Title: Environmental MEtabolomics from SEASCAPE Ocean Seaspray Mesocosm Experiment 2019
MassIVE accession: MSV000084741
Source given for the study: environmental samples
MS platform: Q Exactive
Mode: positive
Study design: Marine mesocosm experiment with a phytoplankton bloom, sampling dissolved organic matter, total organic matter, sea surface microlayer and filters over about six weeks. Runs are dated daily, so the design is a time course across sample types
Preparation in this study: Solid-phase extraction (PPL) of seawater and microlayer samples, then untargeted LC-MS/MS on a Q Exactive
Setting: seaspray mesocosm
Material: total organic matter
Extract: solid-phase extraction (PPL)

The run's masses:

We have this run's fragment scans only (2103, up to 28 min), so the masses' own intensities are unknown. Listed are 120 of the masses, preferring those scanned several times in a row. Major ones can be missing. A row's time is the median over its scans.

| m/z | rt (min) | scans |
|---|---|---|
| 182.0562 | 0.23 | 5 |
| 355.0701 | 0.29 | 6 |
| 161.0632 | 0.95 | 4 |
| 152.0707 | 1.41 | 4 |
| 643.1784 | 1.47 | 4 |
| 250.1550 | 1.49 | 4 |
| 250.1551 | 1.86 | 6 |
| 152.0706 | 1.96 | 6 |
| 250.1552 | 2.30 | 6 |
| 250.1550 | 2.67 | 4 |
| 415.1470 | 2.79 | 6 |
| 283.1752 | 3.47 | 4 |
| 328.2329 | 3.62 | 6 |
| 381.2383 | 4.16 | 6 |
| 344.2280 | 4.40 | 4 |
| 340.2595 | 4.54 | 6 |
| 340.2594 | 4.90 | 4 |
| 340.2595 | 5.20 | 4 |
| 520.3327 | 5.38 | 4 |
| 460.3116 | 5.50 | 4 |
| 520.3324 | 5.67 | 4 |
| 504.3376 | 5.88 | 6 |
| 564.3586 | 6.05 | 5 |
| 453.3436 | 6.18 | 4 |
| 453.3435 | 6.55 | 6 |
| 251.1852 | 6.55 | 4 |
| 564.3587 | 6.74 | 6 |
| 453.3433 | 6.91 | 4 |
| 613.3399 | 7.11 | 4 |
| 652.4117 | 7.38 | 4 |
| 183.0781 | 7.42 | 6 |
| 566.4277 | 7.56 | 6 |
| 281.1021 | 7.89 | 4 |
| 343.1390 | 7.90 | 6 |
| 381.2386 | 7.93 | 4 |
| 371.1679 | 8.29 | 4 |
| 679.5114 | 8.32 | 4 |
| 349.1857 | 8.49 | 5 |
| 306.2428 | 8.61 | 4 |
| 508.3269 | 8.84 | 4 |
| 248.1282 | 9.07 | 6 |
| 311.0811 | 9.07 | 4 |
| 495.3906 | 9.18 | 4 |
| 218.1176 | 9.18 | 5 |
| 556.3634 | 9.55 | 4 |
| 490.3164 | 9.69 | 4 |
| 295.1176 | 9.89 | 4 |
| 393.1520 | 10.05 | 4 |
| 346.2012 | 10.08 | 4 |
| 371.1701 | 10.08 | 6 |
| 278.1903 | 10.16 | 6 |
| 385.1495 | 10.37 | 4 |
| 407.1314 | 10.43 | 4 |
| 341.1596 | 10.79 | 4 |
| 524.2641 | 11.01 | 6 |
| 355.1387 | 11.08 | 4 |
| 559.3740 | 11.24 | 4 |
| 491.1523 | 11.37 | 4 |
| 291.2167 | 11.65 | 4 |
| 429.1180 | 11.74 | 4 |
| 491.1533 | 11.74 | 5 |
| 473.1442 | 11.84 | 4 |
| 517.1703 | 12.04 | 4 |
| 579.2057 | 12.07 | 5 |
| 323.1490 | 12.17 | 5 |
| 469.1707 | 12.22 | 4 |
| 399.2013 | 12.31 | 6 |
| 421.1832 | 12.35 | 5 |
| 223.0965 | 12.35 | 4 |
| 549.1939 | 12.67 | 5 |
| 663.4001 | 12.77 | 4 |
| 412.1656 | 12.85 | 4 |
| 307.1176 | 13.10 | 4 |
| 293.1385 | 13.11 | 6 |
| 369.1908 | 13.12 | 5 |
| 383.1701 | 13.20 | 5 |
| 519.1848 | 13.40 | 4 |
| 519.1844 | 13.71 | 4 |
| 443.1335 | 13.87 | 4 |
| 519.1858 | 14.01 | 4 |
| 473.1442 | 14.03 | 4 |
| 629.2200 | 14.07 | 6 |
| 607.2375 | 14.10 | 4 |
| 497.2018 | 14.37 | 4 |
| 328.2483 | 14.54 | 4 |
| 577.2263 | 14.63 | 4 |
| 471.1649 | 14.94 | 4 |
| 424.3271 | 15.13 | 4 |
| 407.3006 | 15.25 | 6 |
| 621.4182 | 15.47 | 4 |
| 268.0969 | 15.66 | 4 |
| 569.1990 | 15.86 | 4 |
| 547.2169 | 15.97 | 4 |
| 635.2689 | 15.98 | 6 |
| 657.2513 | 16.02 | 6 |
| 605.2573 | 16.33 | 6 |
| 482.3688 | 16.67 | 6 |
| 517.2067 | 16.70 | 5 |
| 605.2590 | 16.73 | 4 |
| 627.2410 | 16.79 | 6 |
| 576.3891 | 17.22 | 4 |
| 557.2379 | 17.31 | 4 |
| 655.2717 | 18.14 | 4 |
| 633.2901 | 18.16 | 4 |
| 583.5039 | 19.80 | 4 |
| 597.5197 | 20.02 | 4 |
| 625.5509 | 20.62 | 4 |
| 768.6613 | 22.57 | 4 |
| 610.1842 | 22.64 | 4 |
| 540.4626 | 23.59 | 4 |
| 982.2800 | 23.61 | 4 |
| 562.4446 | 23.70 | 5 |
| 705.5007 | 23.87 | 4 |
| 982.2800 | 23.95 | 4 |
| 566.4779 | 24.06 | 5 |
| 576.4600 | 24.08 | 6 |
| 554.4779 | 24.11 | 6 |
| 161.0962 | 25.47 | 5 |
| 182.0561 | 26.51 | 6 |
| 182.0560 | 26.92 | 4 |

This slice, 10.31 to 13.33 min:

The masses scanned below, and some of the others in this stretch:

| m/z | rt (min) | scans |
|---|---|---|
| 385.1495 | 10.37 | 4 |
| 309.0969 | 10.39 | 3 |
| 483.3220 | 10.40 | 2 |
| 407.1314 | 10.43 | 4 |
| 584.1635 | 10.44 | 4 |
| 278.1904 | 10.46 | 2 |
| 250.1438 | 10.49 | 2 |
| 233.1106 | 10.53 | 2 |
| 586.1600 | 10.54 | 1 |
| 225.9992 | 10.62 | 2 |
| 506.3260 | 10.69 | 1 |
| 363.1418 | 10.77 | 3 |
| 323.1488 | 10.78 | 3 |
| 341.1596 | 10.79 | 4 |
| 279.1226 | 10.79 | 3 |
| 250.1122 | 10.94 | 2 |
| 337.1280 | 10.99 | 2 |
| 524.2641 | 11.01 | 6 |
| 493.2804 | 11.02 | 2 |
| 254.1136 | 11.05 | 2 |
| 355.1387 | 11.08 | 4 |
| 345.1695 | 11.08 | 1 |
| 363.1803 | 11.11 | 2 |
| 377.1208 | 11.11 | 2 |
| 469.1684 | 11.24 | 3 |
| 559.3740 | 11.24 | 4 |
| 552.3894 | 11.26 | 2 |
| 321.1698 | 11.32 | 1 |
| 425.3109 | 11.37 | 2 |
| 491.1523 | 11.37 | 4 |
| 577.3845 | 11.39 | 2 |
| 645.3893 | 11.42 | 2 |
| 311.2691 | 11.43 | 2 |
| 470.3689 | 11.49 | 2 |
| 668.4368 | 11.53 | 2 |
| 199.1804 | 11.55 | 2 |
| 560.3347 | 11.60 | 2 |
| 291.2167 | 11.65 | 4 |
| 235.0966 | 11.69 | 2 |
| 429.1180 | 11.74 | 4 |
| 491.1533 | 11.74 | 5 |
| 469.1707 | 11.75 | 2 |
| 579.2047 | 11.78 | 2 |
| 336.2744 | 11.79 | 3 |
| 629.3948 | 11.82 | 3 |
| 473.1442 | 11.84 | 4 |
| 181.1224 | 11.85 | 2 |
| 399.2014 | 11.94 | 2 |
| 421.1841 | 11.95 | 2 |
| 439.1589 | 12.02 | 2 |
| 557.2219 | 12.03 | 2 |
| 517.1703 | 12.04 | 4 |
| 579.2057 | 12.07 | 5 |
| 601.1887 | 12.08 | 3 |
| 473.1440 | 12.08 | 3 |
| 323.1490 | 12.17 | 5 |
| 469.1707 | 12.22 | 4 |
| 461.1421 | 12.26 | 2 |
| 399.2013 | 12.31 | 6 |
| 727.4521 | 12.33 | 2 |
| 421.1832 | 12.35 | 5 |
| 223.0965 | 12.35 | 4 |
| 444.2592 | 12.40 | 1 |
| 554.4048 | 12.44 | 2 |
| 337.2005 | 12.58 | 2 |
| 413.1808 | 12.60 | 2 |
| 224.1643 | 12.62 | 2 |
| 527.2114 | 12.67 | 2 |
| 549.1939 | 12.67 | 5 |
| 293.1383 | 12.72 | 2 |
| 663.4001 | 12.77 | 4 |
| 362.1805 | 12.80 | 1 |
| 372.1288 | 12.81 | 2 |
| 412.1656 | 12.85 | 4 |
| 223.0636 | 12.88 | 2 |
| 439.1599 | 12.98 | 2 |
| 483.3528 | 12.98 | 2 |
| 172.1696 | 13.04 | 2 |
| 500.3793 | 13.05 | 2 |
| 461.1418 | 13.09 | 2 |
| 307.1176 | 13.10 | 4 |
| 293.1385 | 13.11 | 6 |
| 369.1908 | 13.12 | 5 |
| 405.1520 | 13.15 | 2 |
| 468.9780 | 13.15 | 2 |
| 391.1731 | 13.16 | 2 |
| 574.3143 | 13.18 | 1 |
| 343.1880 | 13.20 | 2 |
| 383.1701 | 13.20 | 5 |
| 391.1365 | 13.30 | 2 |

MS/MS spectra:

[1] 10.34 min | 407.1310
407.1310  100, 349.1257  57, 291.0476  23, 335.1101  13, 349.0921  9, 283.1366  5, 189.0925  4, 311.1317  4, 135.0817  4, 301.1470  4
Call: Best ion formula, uncertain: C18H24NaO9+. A better scan would help confirm this. Estimated probability 0.72.
Fragment ions: 407.1310 = C18H24NaO9+ (precursor) | 349.1257 = C16H22NaO7+ | 335.1101 = C15H20NaO7+ | 291.0476 = C12H12NaO7+

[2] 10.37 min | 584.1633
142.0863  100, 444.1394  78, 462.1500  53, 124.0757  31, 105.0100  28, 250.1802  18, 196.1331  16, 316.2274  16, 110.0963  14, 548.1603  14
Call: Fragments with one fitting formula: 142.0863 C7H12NO2+, 124.0757 C7H10NO+, 110.0963 C7H12N+.

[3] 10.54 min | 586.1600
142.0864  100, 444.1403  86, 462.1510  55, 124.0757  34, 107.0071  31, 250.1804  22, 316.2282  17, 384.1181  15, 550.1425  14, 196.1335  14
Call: Fragments with one fitting formula: 142.0864 C7H12NO2+, 124.0757 C7H10NO+.

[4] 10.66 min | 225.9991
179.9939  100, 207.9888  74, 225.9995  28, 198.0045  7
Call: Likely 2-(1,3-benzothiazol-2-ylsulfanyl)acetic acid, O=C(O)CSc1nc2ccccc2s1 (C9H7NO2S2, [M+H]+). Estimated probability 0.79.
Fragment ions: 225.9995 = C9H8NO2S2+ (precursor) | 207.9888 = C9H6NOS2+ | 198.0045 = C8H8NOS2+ | 179.9939 = C8H6NS2+
Ranked candidates for C9H7NO2S2 [M+H]+: 2-(1,3-benzothiazol-2-ylsulfanyl)acetic acid, O=C(O)CSc1nc2ccccc2s1, p=79% | something else, p=21%

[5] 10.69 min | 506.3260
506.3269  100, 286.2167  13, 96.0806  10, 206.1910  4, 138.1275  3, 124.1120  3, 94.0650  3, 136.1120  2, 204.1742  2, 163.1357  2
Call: Fragments with one fitting formula: 138.1275 C9H16N+, 136.1120 C9H14N+, 124.1120 C8H14N+, 96.0806 C6H10N+, 94.0650 C6H8N+.

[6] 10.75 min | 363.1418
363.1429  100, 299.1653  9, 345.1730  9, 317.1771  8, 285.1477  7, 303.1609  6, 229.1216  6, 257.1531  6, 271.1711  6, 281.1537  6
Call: Likely formula C17H24O7 ([M+Na]+, ion C17H24NaO7+). Another ion of the same compound would help confirm this. Estimated probability 0.85.
Fragment ions: 363.1429 = C17H24NaO7+ (precursor) | 229.1216 = C15H17O2+

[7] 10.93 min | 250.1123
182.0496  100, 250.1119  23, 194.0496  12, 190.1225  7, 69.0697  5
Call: Likely N-(3-methylbut-2-enyl)-2-methylsulfanyl-7H-purin-6-amine, CSc1nc(NCC=C(C)C)c2[nH]cnc2n1 (C11H15N5S, [M+H]+). Estimated probability 0.75.
Fragment ions: 250.1119 = C11H16N5S+ (precursor) | 194.0496 = C7H8N5S+ from *CNc1nc(SC)nc2nc[nH]c12 | 182.0496 = C6H8N5S+ from *Nc1nc(SC)nc2nc[nH]c12 | 69.0697 = C5H9+ from *CC=C(C)C
Ranked candidates for C11H15N5S [M+H]+: N-(3-methylbut-2-enyl)-2-methylsulfanyl-7H-purin-6-amine, CSc1nc(NCC=C(C)C)c2[nH]cnc2n1, p=75% | something else, p=25%

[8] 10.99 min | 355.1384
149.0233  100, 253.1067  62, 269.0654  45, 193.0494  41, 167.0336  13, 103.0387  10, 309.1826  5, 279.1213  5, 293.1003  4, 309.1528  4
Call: Likely formula C17H22O8 ([M+H]+, ion C17H23O8+). Estimated probability 0.87.
Fragment ions: 269.0654 = C12H13O7+ | 253.1067 = C13H17O5+ | 193.0494 = C10H9O4+ | 167.0336 = C8H7O4+ | 149.0233 = C8H5O3+ | 103.0387 = C4H7O3+

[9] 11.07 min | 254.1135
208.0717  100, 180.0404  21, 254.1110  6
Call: Likely formula C11H15N3O4 ([M+H]+, ion C11H16N3O4+). Estimated probability 0.75.
Fragment ions: 254.1110 = C11H16N3O4+ (precursor) | 208.0717 = C9H10N3O3+ | 180.0404 = C7H6N3O3+
Ranked candidates for C11H15N3O4 [M+H]+: diethyl 2-[(1H-pyrazol-5-ylamino)methylidene]propanedioate, CCOC(=O)C(=CNc1ccn[nH]1)C(=O)OCC, p=6% | diethyl 2,6-diaminopyridine-3,5-dicarboxylate, CCOC(=O)c1cc(C(=O)OCC)c(N)nc1N, p=5% | something else, p=89%

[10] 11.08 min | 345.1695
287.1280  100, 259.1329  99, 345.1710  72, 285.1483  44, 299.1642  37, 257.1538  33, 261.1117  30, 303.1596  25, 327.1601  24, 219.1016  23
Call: The ion is C20H25O5+. Estimated probability 1.00.
Fragment ions: 345.1710 = C20H25O5+ (precursor) | 303.1596 = C18H23O4+ | 299.1642 = C19H23O3+ | 287.1280 = C17H19O4+ | 285.1483 = C18H21O3+ | 261.1117 = C15H17O4+ | 259.1329 = C16H19O3+ | 257.1538 = C17H21O2+ | 219.1016 = C13H15O3+

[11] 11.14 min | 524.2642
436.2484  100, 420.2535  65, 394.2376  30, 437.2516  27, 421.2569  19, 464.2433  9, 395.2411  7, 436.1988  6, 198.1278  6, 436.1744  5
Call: Best ion formula, uncertain: C30H38NO7+. Estimated probability 0.69.
Fragment ions: 464.2433 = C28H34NO5+ | 436.2484 = C27H34NO4+ | 436.1744 = C25H26NO6+ | 420.2535 = C27H34NO3+ | 394.2376 = C25H32NO3+ | 198.1278 = C14H16N+

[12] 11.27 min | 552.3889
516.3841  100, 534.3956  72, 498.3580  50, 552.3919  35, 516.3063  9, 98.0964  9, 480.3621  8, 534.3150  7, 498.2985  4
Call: The ion is C31H54NO7+. A better scan would help confirm this. Some main peaks are unassigned, so the spectrum may be mixed.

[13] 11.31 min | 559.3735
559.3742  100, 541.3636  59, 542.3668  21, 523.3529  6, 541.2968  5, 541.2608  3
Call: Best ion formula, uncertain: C32H51N2O6+. Estimated probability 0.57.
Fragment ions: 559.3742 = C32H51N2O6+ (precursor) | 541.3636 = C32H49N2O5+ | 523.3529 = C32H47N2O4+
Ranked candidates for C32H50N2O6 [M+H]+: CC1CC(C)CC(C)C(O)C(C#N)=CC=CCC(C2CCCC2C(=O)N2CCOCC2)OC(=O)CC(O)C(C)C1, p=12% | CC1(C)CC(C(CC(=O)O)NC(=O)CON=C2C=C3CCC4C(CCC5(C)C4CCC5(C)O)C3(C)CC2)CCO1, p=4% | something else, p=84%

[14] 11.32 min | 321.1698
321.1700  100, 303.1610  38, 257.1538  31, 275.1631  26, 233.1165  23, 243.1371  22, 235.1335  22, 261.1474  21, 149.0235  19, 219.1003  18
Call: Likely formula C18H24O5 ([M+H]+, ion C18H25O5+). Estimated probability 0.73.
Fragment ions: 321.1700 = C18H25O5+ (precursor) | 275.1631 = C17H23O3+ | 261.1474 = C16H21O3+ | 257.1538 = C17H21O2+ | 243.1371 = C16H19O2+ | 235.1335 = C14H19O3+ | 233.1165 = C14H17O3+ | 149.0235 = C8H5O3+

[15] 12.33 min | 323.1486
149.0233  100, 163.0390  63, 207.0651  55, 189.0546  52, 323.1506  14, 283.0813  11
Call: The ion is C17H23O6+. Estimated probability 0.93.
Fragment ions: 323.1506 = C17H23O6+ (precursor) | 207.0651 = C11H11O4+ | 189.0546 = C11H9O3+ | 163.0390 = C9H7O3+ | 149.0233 = C8H5O3+

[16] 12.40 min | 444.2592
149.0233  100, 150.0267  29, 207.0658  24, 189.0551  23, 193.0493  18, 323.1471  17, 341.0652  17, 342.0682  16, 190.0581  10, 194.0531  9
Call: Likely formula C22H34O8 ([M+NH4]+, ion C22H38NO8+). Estimated probability 0.97.
Fragment ions: 207.0658 = C11H11O4+ | 193.0493 = C10H9O4+ | 189.0551 = C11H9O3+ | 149.0233 = C8H5O3+

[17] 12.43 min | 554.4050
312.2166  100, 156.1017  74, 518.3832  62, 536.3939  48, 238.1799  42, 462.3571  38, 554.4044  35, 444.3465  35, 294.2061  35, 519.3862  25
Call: The ion is C31H56NO7+. Estimated probability 0.91.
Fragment ions: 554.4044 = C31H56NO7+ (precursor) | 536.3939 = C31H54NO6+ | 518.3832 = C31H52NO5+ | 462.3571 = C28H48NO4+ | 444.3465 = C28H46NO3+ | 312.2166 = C17H30NO4+ | 294.2061 = C17H28NO3+ | 238.1799 = C14H24NO2+ | 156.1017 = C8H14NO2+

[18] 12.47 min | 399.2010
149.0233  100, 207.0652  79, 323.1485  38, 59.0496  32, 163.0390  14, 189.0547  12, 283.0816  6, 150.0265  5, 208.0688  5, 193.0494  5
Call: Likely formula C20H30O8 ([M+H]+, ion C20H31O8+). Estimated probability 0.94.
Fragment ions: 323.1485 = C17H23O6+ | 283.0816 = C13H15O7+ | 207.0652 = C11H11O4+ | 193.0494 = C10H9O4+ | 189.0547 = C11H9O3+ | 163.0390 = C9H7O3+ | 149.0233 = C8H5O3+ | 59.0496 = C3H7O+
Ranked candidates for C20H30O8 [M+H]+: bis[2-(2-hydroxypropoxy)propyl] benzene-1,4-dicarboxylate, CC(O)COC(C)COC(=O)c1ccc(C(=O)OCC(C)OCC(C)O)cc1, p=21% | CC(O)COCC(C)OC(=O)c1ccc(C(=O)OC(C)COCC(C)O)cc1, p=8% | bis[3-(3-hydroxypropoxy)propyl] benzene-1,4-dicarboxylate, O=C(OCCCOCCCO)c1ccc(C(=O)OCCCOCCCO)cc1, p=6% | bis[3-(3-hydroxypropoxy)propyl] benzene-1,3-dicarboxylate, O=C(OCCCOCCCO)c1cccc(C(=O)OCCCOCCCO)c1, p=5% | something else, p=60%

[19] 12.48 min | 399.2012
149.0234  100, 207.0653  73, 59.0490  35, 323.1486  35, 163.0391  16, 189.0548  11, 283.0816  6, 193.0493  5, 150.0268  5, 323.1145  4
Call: Likely formula C20H30O8 ([M+H]+, ion C20H31O8+). Estimated probability 0.94. Likely class: Benzene and substituted derivatives.
Fragment ions: 323.1486 = C17H23O6+ | 283.0816 = C13H15O7+ | 207.0653 = C11H11O4+ | 193.0493 = C10H9O4+ | 189.0548 = C11H9O3+ | 163.0391 = C9H7O3+ | 149.0234 = C8H5O3+ | 59.0490 = C3H7O+
Ranked candidates for C20H30O8 [M+H]+: bis[2-(2-hydroxypropoxy)propyl] benzene-1,4-dicarboxylate, CC(O)COC(C)COC(=O)c1ccc(C(=O)OCC(C)OCC(C)O)cc1, p=21% | CC(O)COCC(C)OC(=O)c1ccc(C(=O)OC(C)COCC(C)O)cc1, p=8% | bis[3-(3-hydroxypropoxy)propyl] benzene-1,4-dicarboxylate, O=C(OCCCOCCCO)c1ccc(C(=O)OCCCOCCCO)cc1, p=6% | bis[3-(3-hydroxypropoxy)propyl] benzene-1,3-dicarboxylate, O=C(OCCCOCCCO)c1cccc(C(=O)OCCCOCCCO)c1, p=5% | something else, p=60%

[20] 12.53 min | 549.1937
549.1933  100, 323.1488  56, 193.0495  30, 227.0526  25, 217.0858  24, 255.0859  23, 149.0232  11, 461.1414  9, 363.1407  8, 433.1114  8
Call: Likely formula C25H34O12 ([M+Na]+, ion C25H34NaO12+). Estimated probability 0.92.
Fragment ions: 549.1933 = C25H34NaO12+ (precursor) | 461.1414 = C21H26NaO10+ | 433.1114 = C19H22NaO10+ | 363.1407 = C17H24NaO7+ | 323.1488 = C17H23O6+ | 255.0859 = C12H15O6+ | 227.0526 = C8H12NaO6+ | 217.0858 = C13H13O3+ | 193.0495 = C10H9O4+ | 149.0232 = C8H5O3+

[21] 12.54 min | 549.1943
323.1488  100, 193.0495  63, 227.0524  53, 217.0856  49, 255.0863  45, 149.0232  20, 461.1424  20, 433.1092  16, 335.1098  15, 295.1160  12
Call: Likely formula C25H34O12 ([M+Na]+, ion C25H34NaO12+). Estimated probability 0.91.
Fragment ions: 433.1092 = C19H22NaO10+ | 335.1098 = C15H20NaO7+ | 323.1488 = C17H23O6+ | 255.0863 = C12H15O6+ | 227.0524 = C8H12NaO6+ | 217.0856 = C13H13O3+ | 193.0495 = C10H9O4+ | 149.0232 = C8H5O3+

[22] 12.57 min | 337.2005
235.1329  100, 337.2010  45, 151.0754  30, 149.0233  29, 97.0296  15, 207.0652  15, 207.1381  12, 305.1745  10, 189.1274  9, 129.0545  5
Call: The ion is C19H29O5+. Estimated probability 1.00.
Fragment ions: 337.2010 = C19H29O5+ (precursor) | 305.1745 = C18H25O4+ | 235.1329 = C14H19O3+ | 207.1381 = C13H19O2+ | 207.0652 = C11H11O4+ | 189.1274 = C13H17O+ | 151.0754 = C9H11O2+ | 149.0233 = C8H5O3+ | 129.0545 = C6H9O3+

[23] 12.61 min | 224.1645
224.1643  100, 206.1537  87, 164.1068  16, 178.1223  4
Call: Likely formula C13H21NO2 ([M+H]+, ion C13H22NO2+). Estimated probability 0.86.
Fragment ions: 224.1643 = C13H22NO2+ (precursor) | 206.1537 = C13H20NO+ | 178.1223 = C11H16NO+ | 164.1068 = C10H14NO+

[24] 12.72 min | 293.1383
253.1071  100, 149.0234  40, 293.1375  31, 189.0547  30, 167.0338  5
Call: Best ion formula, uncertain: C16H21O5+. Estimated probability 0.78.
Fragment ions: 293.1375 = C16H21O5+ (precursor) | 253.1071 = C13H17O5+ | 189.0547 = C11H9O3+ | 167.0338 = C8H7O4+ | 149.0234 = C8H5O3+

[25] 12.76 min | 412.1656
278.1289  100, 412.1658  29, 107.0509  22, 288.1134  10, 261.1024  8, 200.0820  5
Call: Level 2: Coelenteramide | C25H21N3O3 | [M+H]+ | OC(Cc1ccc(O)cc1)=Nc1ncc(-c2ccc(O)cc2)nc1Cc1ccccc1.
Fragment ions: 412.1658 = C25H22N3O3+ (precursor) | 288.1134 = C18H14N3O+ | 278.1289 = C17H16N3O+ | 261.1024 = C17H13N2O+ from *c1ncc(-c2ccc(O)cc2)nc1Cc1ccccc1 | 200.0820 = C11H10N3O+

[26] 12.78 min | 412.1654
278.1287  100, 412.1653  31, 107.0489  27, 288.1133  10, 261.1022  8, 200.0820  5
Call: Putatively Coelenteramide (C25H21N3O3, [M+H]+): OC(Cc1ccc(O)cc1)=Nc1ncc(-c2ccc(O)cc2)nc1Cc1ccccc1 A positional isomer or stereoisomer could give the same spectrum.
Fragment ions: 412.1653 = C25H22N3O3+ (precursor) | 288.1133 = C18H14N3O+ | 278.1287 = C17H16N3O+ | 261.1022 = C17H13N2O+ from *c1ncc(-c2ccc(O)cc2)nc1Cc1ccccc1 | 200.0820 = C11H10N3O+ | 107.0489 = C7H7O+ hydroxybenzyl

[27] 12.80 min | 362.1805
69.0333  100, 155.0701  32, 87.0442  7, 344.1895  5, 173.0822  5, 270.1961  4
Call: Likely formula C16H24O8 ([M+NH4]+, ion C16H28NO8+). Estimated probability 0.99.
Fragment ions: 155.0701 = C8H11O3+ | 87.0442 = C4H7O2+ | 69.0333 = C4H5O+
Ranked candidates for C16H24O8 [M+NH4]+: CC1CC(=O)OC(C)CC(=O)OC(C)CC(=O)OC(C)CC(=O)O1, p=48% | CC=CC(=O)OC(C)CC(=O)OC(C)CC(=O)OC(C)CC(=O)O (in silico), p=3% | something else, p=49%

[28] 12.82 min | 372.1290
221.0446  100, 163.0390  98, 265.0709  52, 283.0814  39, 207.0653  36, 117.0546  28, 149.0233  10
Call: Likely formula C16H18O9 ([M+NH4]+, ion C16H22NO9+). Estimated probability 0.99.
Fragment ions: 283.0814 = C13H15O7+ | 265.0709 = C13H13O6+ | 221.0446 = C11H9O5+ | 207.0653 = C11H11O4+ | 163.0390 = C9H7O3+ | 149.0233 = C8H5O3+ | 117.0546 = C5H9O3+

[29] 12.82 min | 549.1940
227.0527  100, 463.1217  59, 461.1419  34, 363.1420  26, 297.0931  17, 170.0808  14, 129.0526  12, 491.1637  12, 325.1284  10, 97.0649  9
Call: Likely formula C25H34O12 ([M+Na]+, ion C25H34NaO12+). Estimated probability 0.94.
Fragment ions: 461.1419 = C21H26NaO10+ | 363.1420 = C17H24NaO7+ | 325.1284 = C16H21O7+ | 227.0527 = C8H12NaO6+ | 129.0526 = C4H10NaO3+ | 97.0649 = C6H9O+

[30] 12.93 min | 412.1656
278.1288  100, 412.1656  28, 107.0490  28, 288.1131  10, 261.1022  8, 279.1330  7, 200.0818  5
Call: Putatively Coelenteramide (C25H21N3O3, [M+H]+): OC(Cc1ccc(O)cc1)=Nc1ncc(-c2ccc(O)cc2)nc1Cc1ccccc1 Stereochemistry is not determined.
Fragment ions: 412.1656 = C25H22N3O3+ (precursor) | 288.1131 = C18H14N3O+ | 278.1288 = C17H16N3O+ | 261.1022 = C17H13N2O+ from *c1ncc(-c2ccc(O)cc2)nc1Cc1ccccc1 | 200.0818 = C11H10N3O+ | 107.0490 = C7H7O+ hydroxybenzyl

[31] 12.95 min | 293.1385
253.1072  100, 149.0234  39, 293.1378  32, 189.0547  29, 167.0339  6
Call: Best ion formula, uncertain: C16H21O5+. Estimated probability 0.78.
Fragment ions: 293.1378 = C16H21O5+ (precursor) | 253.1072 = C13H17O5+ | 189.0547 = C11H9O3+ | 167.0339 = C8H7O4+ | 149.0234 = C8H5O3+

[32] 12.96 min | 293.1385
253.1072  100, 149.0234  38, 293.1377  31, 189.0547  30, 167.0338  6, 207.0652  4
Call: Best ion formula, uncertain: C16H21O5+. Estimated probability 0.78.
Fragment ions: 293.1377 = C16H21O5+ (precursor) | 253.1072 = C13H17O5+ | 207.0652 = C11H11O4+ | 189.0547 = C11H9O3+ | 167.0338 = C8H7O4+ | 149.0234 = C8H5O3+

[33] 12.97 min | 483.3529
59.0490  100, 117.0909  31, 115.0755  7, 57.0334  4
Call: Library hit: PPG (8); C24H50O9; [M+H]+; CC(O)COC(C)COC(C)COC(C)COC(C)COC(C)COC(C)COC(C)CO.
Fragment ions: 117.0909 = C6H13O2+ | 115.0755 = C6H11O2+ | 59.0490 = C3H7O+ | 57.0334 = C3H5O+

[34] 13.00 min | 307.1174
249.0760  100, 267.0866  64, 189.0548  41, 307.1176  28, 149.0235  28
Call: Best ion formula, uncertain: C16H19O6+. Estimated probability 0.72.
Fragment ions: 307.1176 = C16H19O6+ (precursor) | 267.0866 = C13H15O6+ | 249.0760 = C13H13O5+ | 189.0548 = C11H9O3+ | 149.0235 = C8H5O3+

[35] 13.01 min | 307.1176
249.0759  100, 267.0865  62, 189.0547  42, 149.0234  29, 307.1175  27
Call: Best ion formula, uncertain: C16H19O6+. Estimated probability 0.72.
Fragment ions: 307.1175 = C16H19O6+ (precursor) | 267.0865 = C13H15O6+ | 249.0759 = C13H13O5+ | 189.0547 = C11H9O3+ | 149.0234 = C8H5O3+

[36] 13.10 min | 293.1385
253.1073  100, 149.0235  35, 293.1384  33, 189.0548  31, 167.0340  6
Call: Best ion formula, uncertain: C16H21O5+. Estimated probability 0.78.
Fragment ions: 293.1384 = C16H21O5+ (precursor) | 253.1073 = C13H17O5+ | 189.0548 = C11H9O3+ | 167.0340 = C8H7O4+ | 149.0235 = C8H5O3+

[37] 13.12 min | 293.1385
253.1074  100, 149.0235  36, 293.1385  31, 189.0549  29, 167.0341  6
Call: Best ion formula, uncertain: C16H21O5+. Estimated probability 0.78.
Fragment ions: 293.1385 = C16H21O5+ (precursor) | 253.1074 = C13H17O5+ | 189.0549 = C11H9O3+ | 167.0341 = C8H7O4+ | 149.0235 = C8H5O3+

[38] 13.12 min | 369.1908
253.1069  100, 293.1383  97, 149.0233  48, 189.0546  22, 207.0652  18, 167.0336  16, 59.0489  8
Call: Best ion formula, uncertain: C19H29O7+. Estimated probability 0.84.
Fragment ions: 293.1383 = C16H21O5+ | 253.1069 = C13H17O5+ | 207.0652 = C11H11O4+ | 189.0546 = C11H9O3+ | 167.0336 = C8H7O4+ | 149.0233 = C8H5O3+ | 59.0489 = C3H7O+

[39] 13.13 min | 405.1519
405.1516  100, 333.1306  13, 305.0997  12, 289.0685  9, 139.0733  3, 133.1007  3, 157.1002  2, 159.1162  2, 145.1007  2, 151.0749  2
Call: Likely formula C19H26O8 ([M+Na]+, ion C19H26NaO8+). Estimated probability 0.91.
Fragment ions: 405.1516 = C19H26NaO8+ (precursor) | 333.1306 = C16H22NaO6+ | 305.0997 = C14H18NaO6+ | 289.0685 = C13H14NaO6+ | 159.1162 = C12H15+ | 157.1002 = C12H13+ | 151.0749 = C9H11O2+ | 145.1007 = C11H13+ | 139.0733 = C6H12NaO2+ | 133.1007 = C10H13+
Ranked candidates for C19H26O8 [M+Na]+: CCC(C)(C)C(=O)OCCC(=O)OC1C2CC3C1OC(=O)C3(C(=O)OC)C2, p=5% | CCC(C)(C)C(=O)OCCC(=O)OC1C2CC3C1OC(=O)C3C2C(=O)OC, p=5% | something else, p=90%

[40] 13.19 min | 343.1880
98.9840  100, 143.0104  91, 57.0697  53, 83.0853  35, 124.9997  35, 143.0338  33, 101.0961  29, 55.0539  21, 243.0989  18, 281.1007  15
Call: Likely formula C14H31O7P ([M+H]+, ion C14H32O7P+). Estimated probability 0.93.
Fragment ions: 243.0989 = C8H20O6P+ | 143.0338 = C6H7O4+ | 143.0104 = C2H8O5P+ | 124.9997 = C2H6O4P+ | 101.0961 = C6H13O+ | 98.9840 = H4O4P+ | 83.0853 = C6H11+ | 57.0697 = C4H9+ | 55.0539 = C4H7+

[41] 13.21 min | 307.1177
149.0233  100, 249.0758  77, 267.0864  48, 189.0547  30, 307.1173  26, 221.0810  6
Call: Best ion formula, uncertain: C16H19O6+. Estimated probability 0.72.
Fragment ions: 307.1173 = C16H19O6+ (precursor) | 267.0864 = C13H15O6+ | 249.0758 = C13H13O5+ | 221.0810 = C12H13O4+ | 189.0547 = C11H9O3+ | 149.0233 = C8H5O3+

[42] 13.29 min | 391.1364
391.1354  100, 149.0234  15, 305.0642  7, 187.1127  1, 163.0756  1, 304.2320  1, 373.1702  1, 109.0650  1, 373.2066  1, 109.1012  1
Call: The ion is C18H24NaO8+. Estimated probability 0.90.
Fragment ions: 391.1354 = C18H24NaO8+ (precursor) | 163.0756 = C10H11O2+ | 149.0234 = C8H5O3+ | 109.1012 = C8H13+ | 109.0650 = C7H9O+

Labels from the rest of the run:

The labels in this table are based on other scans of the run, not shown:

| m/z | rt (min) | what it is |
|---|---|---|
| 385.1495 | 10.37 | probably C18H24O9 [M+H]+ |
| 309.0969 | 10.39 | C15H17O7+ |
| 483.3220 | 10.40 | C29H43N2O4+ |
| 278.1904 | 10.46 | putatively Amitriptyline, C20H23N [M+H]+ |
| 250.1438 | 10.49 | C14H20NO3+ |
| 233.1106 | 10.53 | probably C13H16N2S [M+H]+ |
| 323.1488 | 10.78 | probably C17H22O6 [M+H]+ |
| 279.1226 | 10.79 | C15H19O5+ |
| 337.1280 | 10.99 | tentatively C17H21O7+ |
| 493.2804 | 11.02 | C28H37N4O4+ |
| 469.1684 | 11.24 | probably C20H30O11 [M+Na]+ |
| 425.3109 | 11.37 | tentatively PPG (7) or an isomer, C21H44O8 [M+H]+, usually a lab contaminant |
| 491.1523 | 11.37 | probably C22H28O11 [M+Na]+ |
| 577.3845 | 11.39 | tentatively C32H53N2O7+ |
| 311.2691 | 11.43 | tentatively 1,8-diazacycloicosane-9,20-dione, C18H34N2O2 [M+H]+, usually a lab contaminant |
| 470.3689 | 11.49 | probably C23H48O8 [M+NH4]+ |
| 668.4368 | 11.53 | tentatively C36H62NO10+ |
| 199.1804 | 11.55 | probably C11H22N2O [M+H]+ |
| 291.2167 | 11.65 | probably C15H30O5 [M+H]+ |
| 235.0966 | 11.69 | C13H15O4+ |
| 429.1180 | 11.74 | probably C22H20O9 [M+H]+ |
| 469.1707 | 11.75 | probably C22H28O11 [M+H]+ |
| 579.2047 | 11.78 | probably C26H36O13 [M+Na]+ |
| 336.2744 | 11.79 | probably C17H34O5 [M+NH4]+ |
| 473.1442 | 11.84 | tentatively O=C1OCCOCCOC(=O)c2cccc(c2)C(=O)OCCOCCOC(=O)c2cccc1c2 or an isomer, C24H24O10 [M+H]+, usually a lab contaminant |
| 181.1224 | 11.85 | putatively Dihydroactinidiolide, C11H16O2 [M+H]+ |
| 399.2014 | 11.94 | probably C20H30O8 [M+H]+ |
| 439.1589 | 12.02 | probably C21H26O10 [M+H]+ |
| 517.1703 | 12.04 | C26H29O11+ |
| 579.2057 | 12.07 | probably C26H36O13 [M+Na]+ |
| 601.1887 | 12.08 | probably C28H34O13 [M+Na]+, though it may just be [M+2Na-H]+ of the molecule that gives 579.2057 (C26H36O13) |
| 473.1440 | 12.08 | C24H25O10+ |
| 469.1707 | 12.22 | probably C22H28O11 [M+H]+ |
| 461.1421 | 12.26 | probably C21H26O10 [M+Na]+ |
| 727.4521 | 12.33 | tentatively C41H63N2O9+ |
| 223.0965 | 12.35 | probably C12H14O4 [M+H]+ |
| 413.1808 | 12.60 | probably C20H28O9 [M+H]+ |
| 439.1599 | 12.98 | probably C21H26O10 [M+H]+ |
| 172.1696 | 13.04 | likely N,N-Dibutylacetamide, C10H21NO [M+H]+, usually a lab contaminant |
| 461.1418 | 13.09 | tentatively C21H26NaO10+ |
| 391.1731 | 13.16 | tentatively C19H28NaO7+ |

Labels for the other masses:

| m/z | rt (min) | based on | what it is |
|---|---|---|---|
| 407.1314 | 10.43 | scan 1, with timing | probably [M+Na]+ of the molecule that gives 385.1495 (C18H24O9) |
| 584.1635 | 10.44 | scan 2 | unlabelled |
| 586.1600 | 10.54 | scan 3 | unlabelled |
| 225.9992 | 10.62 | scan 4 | likely 2-(1,3-benzothiazol-2-ylsulfanyl)acetic acid, C9H7NO2S2 [M+H]+, usually a lab contaminant |
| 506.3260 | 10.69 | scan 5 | unlabelled |
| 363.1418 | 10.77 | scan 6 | probably C17H24O7 [M+Na]+ |
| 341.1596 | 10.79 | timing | probably [M+H]+ of the molecule that gives 363.1418 (C17H24O7) |
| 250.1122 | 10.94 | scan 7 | likely N-(3-methylbut-2-enyl)-2-methylsulfanyl-7H-purin-6-amine, C11H15N5S [M+H]+ |
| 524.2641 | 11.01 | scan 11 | tentatively C30H38NO7+ |
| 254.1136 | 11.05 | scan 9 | probably C11H15N3O4 [M+H]+ |
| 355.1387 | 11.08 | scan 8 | probably C17H22O8 [M+H]+ |
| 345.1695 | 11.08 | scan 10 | C20H25O5+ |
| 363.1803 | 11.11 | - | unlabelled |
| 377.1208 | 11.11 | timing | probably [M+Na]+ of the molecule that gives 355.1387 (C17H22O8) |
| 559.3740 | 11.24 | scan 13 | tentatively C32H51N2O6+ |
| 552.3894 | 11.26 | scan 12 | probably C31H54NO7+ (the spectrum may be mixed) |
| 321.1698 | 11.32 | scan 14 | probably C18H24O5 [M+H]+ |
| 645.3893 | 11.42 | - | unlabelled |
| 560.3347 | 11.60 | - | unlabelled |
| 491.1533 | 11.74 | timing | probably [M+Na]+ of the molecule that gives 469.1707 (C22H28O11) |
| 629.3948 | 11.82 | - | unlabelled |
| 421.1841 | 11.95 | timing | probably [M+Na]+ of the molecule that gives 399.2014 (C20H30O8) |
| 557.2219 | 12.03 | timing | probably [M+H]+ of the molecule that gives 579.2057 (C26H36O13) |
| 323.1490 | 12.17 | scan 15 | C17H23O6+ |
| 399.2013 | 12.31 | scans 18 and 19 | probably C20H30O8 [M+H]+ |
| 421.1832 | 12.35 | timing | probably [M+Na]+ of the molecule that gives 399.2013 (C20H30O8) |
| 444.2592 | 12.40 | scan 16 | probably C22H34O8 [M+NH4]+ |
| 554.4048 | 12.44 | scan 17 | C31H56NO7+ |
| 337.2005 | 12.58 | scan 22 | C19H29O5+ |
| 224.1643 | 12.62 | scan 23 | probably C13H21NO2 [M+H]+ |
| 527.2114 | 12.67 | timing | probably [M+H]+ of the molecule that gives 549.1939 (C25H34O12) |
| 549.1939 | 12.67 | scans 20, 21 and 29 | probably C25H34O12 [M+Na]+ |
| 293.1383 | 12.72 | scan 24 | tentatively C16H21O5+ |
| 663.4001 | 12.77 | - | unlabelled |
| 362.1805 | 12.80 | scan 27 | probably C16H24O8 [M+NH4]+ |
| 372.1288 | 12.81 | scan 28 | probably C16H18O9 [M+NH4]+ |
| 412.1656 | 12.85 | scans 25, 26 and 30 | putatively Coelenteramide, C25H21N3O3 [M+H]+ |
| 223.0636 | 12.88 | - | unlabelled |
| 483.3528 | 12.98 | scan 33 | putatively PPG (8), C24H50O9 [M+H]+, usually a lab contaminant |
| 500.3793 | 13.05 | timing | probably [M+NH4]+ of the molecule that gives 483.3528 (putatively PPG (8)), usually a lab contaminant |
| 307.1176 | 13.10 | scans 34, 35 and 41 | tentatively C16H19O6+ |
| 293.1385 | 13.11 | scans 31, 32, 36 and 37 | tentatively C16H21O5+ |
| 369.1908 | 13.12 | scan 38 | tentatively C19H29O7+ |
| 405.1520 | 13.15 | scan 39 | probably C19H26O8 [M+Na]+ |
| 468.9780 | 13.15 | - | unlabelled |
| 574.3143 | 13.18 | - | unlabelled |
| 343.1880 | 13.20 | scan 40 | probably C14H31O7P [M+H]+ |
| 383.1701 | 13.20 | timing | probably [M+H]+ of the molecule that gives 405.1520 (C19H26O8) |
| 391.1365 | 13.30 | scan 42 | C18H24NaO8+ |

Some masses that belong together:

- At 10.37 min, 2 masses probably come from one molecule, C18H24O9: 385.1495 [M+H]+ and 407.1314 [M+Na]+.
- At 10.77 min, 2 masses probably come from one molecule, C17H24O7: 363.1418 [M+Na]+ and 341.1596 [M+H]+.
- At 11.08 min, 2 masses probably come from one molecule, C17H22O8: 355.1387 [M+H]+ and 377.1208 [M+Na]+.
- At 11.75 min, 2 masses probably come from one molecule, C22H28O11: 469.1707 [M+H]+ and 491.1533 [M+Na]+.
- At 11.94 min, 2 masses probably come from one molecule, C20H30O8: 399.2014 [M+H]+ and 421.1841 [M+Na]+.
- At 12.07 min, 2 masses probably come from one molecule, C26H36O13: 579.2057 [M+Na]+ and 557.2219 [M+H]+.
- At 12.31 min, 2 masses probably come from one molecule, C20H30O8: 399.2013 [M+H]+ and 421.1832 [M+Na]+.
- At 12.67 min, 2 masses probably come from one molecule, C25H34O12: 549.1939 [M+Na]+ and 527.2114 [M+H]+.
- At 12.98 min, 2 masses probably come from one molecule, putatively PPG (8) (C24H50O9), usually a lab contaminant: 483.3528 [M+H]+ and 500.3793 [M+NH4]+.
- At 13.15 min, 2 masses probably come from one molecule, C19H26O8: 405.1520 [M+Na]+ and 383.1701 [M+H]+.